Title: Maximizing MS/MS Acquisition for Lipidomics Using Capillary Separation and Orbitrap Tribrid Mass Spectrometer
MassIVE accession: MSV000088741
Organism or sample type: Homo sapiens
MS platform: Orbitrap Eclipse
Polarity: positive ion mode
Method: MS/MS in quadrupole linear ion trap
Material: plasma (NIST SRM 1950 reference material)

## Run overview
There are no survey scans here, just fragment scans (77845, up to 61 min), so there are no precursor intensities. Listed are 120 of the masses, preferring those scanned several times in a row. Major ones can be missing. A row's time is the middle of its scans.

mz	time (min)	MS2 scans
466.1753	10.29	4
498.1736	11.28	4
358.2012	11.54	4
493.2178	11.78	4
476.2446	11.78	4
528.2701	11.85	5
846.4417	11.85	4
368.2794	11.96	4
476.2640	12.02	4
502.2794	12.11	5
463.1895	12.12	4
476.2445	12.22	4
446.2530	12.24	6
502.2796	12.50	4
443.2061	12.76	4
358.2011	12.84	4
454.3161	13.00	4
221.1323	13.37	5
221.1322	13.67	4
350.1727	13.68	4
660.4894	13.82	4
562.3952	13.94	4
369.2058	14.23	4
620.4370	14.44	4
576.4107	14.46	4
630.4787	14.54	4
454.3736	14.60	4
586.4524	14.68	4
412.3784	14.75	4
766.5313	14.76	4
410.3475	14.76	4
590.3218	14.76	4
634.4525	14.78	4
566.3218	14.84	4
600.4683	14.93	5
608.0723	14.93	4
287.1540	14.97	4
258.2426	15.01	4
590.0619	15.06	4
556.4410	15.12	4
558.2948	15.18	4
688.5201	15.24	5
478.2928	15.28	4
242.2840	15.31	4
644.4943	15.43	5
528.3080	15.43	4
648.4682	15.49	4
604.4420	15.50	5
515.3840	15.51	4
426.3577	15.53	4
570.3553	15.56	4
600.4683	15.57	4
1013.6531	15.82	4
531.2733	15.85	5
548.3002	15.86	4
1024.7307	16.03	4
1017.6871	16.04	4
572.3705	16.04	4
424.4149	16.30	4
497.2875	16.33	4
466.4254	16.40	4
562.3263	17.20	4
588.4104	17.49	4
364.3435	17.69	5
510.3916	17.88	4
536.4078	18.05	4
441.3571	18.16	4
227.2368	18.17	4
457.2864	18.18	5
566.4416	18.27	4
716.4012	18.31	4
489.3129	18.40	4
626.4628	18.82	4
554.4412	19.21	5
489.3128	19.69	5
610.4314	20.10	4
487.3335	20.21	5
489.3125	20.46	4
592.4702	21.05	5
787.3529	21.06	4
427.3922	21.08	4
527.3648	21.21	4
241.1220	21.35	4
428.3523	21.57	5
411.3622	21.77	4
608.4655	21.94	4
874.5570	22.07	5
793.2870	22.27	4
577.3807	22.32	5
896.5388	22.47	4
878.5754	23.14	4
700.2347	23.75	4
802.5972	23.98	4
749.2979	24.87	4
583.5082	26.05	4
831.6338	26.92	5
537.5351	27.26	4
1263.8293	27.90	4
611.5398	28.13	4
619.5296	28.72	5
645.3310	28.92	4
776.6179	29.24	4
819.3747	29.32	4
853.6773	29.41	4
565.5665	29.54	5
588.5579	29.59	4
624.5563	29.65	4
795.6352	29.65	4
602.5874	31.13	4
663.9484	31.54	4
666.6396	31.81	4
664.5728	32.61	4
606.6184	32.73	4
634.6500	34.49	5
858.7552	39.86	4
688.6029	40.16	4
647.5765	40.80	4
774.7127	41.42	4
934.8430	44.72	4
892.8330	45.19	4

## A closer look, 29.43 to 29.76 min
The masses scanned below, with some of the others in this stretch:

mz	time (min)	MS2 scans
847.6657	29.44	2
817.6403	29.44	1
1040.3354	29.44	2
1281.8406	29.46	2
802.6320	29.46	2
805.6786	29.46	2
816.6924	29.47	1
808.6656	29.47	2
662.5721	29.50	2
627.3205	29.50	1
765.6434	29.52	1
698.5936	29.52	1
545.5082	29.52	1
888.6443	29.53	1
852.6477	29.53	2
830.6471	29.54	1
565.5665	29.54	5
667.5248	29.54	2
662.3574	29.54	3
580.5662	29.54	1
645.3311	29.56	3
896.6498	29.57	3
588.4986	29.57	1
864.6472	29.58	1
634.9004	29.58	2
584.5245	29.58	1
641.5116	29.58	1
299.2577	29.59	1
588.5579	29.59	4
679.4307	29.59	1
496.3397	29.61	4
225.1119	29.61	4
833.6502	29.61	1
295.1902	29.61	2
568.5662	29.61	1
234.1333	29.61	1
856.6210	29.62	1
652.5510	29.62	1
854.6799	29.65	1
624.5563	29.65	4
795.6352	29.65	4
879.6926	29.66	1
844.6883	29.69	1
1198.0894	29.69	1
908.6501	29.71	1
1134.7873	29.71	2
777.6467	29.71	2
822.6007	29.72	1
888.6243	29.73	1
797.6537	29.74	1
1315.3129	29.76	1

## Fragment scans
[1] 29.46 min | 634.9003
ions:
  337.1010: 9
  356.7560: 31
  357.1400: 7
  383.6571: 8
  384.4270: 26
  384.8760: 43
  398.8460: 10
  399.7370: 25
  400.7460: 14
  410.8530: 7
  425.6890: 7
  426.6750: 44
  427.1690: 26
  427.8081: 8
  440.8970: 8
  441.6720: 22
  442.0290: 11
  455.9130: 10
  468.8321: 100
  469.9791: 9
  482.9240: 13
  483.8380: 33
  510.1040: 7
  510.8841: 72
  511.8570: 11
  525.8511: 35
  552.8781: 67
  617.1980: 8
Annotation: Reads as inorganic or metal-containing ion. (p = 0.65)

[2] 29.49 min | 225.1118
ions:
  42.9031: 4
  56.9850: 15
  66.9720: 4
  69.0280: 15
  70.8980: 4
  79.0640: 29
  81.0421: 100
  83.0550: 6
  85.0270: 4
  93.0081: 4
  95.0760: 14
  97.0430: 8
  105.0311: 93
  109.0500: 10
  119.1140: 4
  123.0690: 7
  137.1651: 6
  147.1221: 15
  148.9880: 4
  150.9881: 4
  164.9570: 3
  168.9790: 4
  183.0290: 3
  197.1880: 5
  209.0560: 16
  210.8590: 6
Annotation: The ion is C12H17O4+. A better scan would help confirm this.

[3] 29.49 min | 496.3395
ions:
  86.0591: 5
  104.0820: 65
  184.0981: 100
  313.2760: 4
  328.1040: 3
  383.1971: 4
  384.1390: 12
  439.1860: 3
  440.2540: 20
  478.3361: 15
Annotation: The ion is C24H51NO7P+. A better scan would help confirm this.

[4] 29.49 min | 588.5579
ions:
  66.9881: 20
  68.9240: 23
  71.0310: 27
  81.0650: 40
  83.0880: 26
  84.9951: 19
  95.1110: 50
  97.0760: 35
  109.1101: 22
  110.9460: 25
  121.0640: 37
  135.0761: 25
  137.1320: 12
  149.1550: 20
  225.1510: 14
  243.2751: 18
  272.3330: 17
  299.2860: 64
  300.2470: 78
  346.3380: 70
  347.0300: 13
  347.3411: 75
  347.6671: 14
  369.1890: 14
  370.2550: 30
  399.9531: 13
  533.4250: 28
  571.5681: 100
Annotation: Unknown.

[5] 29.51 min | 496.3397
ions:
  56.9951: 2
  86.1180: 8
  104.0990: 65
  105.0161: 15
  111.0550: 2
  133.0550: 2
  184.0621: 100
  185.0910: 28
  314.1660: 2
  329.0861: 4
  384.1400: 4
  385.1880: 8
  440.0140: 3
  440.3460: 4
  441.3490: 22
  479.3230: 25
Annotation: The ion is C24H51NO7P+. A better scan would help confirm this. Much of the strong signal is not assigned to this ion.

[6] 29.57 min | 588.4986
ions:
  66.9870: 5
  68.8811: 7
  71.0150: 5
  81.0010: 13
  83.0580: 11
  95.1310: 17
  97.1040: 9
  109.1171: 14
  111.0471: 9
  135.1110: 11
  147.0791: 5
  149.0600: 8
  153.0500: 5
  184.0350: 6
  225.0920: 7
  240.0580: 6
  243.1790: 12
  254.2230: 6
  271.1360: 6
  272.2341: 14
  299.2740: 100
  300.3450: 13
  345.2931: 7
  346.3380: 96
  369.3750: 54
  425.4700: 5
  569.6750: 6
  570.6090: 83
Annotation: Ion formula probably C37H66NO4+.

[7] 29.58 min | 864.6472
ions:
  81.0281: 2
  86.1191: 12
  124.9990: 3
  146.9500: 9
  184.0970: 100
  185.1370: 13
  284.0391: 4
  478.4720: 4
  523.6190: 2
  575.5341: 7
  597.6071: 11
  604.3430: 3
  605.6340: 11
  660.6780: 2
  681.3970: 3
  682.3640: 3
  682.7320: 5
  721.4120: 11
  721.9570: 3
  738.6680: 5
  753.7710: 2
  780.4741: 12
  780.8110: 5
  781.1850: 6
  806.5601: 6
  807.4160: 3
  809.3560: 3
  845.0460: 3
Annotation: Probably PC 42:5, C50H90NO8P, as [M+H]+. (p = 0.74).
Assigned peaks:
184.0970 C9H14NO3+

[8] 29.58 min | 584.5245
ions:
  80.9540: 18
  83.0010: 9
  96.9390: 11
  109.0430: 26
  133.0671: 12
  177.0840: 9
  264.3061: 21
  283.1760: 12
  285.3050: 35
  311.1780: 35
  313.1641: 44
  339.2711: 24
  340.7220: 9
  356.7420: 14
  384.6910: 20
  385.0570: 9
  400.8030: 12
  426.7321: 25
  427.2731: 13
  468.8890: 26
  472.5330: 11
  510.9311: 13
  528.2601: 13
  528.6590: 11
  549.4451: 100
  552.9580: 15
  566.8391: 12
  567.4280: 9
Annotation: Ion formula probably C35H70NO5+. Much of the strong signal is not assigned to this ion.

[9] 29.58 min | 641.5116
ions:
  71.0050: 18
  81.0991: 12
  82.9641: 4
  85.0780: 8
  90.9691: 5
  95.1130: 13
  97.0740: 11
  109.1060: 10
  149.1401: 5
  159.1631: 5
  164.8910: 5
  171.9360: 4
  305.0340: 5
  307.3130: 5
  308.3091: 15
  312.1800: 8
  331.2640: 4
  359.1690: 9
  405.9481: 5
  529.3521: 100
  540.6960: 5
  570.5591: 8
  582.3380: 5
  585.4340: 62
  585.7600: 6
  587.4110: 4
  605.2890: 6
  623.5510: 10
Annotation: Ion formula probably C39H70NaO5+. Another ion of the same compound would help confirm this.

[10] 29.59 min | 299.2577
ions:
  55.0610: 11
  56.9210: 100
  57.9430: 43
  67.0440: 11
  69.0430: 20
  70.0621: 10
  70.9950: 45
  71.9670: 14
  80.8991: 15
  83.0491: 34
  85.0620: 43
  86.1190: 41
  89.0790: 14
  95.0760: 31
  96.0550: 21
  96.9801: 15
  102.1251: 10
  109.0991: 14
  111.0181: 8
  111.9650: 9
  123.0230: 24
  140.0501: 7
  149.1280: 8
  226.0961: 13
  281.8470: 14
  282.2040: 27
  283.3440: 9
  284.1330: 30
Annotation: Unknown.

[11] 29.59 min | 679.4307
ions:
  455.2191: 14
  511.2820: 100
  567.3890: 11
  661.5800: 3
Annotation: Candidate ion formulas, none certain: C36H65NaO8P+ 0.29.

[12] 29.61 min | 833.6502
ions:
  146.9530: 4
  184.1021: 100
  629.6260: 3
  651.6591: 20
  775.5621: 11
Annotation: The ion is C47H91N2NaO6P+. A better scan would help confirm this.

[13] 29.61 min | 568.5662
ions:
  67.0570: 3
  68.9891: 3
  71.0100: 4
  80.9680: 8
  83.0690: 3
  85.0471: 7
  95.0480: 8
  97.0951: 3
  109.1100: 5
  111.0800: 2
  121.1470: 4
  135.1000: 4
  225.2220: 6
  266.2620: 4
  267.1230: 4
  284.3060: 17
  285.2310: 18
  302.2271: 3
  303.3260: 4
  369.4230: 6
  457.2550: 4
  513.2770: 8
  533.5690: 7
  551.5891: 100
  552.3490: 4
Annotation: Ion formula probably C36H74NO3+. Much of the strong signal is not assigned to this ion.

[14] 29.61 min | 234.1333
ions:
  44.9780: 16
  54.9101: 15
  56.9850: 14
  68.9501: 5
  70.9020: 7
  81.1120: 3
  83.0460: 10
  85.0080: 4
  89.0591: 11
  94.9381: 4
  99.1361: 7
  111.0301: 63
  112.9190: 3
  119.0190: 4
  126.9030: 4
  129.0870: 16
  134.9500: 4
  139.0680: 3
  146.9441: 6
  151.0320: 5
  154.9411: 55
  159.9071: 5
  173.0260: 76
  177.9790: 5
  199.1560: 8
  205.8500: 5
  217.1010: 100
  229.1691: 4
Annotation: Ion formula probably C10H20NO5+. A better scan would help confirm this. Much of the strong signal is not assigned to this ion.

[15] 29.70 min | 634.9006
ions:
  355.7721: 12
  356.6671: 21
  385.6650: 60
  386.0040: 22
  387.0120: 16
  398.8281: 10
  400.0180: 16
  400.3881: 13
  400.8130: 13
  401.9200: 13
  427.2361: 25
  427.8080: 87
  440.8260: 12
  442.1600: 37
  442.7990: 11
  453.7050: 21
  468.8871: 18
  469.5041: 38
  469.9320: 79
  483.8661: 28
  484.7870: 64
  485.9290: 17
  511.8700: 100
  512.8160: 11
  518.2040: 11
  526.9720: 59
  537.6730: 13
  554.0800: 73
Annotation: Reads as inorganic or metal-containing ion. (p = 0.65)

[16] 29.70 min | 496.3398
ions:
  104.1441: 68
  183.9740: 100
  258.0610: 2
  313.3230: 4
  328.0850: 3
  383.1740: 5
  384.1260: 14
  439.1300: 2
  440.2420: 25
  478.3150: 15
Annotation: Ion formula probably C24H51NO7P+. Much of the strong signal is not assigned to this ion.

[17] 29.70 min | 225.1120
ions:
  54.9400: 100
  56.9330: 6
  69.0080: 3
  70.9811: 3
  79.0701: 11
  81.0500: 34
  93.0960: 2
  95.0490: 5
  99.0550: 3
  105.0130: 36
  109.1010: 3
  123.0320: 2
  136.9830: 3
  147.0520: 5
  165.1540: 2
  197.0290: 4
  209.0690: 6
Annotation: The ion is C12H17O4+. A better scan would help confirm this.

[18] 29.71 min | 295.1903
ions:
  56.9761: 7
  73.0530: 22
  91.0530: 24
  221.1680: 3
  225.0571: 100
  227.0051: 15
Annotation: Reads as siloxane background ion. A better scan would help confirm this. (p = 0.93)

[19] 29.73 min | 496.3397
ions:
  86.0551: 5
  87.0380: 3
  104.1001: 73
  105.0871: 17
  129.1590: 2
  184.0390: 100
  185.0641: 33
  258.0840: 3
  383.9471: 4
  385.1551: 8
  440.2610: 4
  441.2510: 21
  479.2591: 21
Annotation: Ion formula probably C24H51NO7P+.

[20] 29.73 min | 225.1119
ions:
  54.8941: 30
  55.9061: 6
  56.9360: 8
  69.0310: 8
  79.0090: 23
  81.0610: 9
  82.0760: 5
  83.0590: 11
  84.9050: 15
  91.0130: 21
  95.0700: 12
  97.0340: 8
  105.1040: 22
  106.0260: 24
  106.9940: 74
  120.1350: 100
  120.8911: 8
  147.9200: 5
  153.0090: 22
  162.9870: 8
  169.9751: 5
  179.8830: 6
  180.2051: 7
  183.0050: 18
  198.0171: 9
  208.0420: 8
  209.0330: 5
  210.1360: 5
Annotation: The ion is C12H17O4+. A better scan would help confirm this. Much of the strong signal is not assigned to this ion.

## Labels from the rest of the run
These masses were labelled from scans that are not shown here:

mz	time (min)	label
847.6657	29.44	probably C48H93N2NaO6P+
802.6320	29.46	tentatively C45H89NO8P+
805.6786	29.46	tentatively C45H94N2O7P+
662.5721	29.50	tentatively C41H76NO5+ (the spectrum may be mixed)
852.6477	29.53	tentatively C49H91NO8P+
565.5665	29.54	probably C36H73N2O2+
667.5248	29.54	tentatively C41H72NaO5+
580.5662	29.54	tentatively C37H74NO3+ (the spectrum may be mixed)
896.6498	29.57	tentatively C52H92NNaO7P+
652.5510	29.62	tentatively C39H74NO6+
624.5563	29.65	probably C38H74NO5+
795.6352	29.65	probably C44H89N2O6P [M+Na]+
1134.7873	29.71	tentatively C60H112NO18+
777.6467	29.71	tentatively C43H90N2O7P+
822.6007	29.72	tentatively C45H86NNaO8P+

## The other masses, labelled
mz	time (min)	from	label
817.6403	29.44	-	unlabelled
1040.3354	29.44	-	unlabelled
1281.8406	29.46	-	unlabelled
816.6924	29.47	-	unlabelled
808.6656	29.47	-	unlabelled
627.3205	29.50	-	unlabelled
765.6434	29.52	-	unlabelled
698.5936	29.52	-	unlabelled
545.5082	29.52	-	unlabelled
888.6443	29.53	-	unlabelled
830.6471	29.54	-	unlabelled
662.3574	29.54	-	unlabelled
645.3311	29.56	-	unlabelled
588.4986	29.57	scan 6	tentatively C37H66NO4+
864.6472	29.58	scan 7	likely PC 42:5, C50H90NO8P [M+H]+
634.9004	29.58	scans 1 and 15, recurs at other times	probably an inorganic or metal-containing ion (perhaps background, or a peak's tail)
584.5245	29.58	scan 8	tentatively C35H70NO5+ (the spectrum may be mixed)
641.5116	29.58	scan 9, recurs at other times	tentatively C39H70NaO5+ (perhaps background, or a peak's tail)
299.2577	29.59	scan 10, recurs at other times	unlabelled (perhaps background, or a peak's tail)
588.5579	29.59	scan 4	unlabelled
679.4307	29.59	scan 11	unlabelled
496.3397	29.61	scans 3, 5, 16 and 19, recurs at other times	probably C24H51NO7P+ (perhaps background, or a peak's tail)
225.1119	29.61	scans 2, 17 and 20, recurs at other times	probably C12H17O4+ (perhaps background, or a peak's tail)
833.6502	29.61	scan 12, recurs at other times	probably C47H91N2NaO6P+ (perhaps background, or a peak's tail)
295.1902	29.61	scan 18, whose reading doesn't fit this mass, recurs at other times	unlabelled (perhaps background, or a peak's tail)
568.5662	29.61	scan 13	tentatively C36H74NO3+ (the spectrum may be mixed)
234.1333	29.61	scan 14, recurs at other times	tentatively C10H20NO5+ (the spectrum may be mixed) (perhaps background, or a peak's tail)
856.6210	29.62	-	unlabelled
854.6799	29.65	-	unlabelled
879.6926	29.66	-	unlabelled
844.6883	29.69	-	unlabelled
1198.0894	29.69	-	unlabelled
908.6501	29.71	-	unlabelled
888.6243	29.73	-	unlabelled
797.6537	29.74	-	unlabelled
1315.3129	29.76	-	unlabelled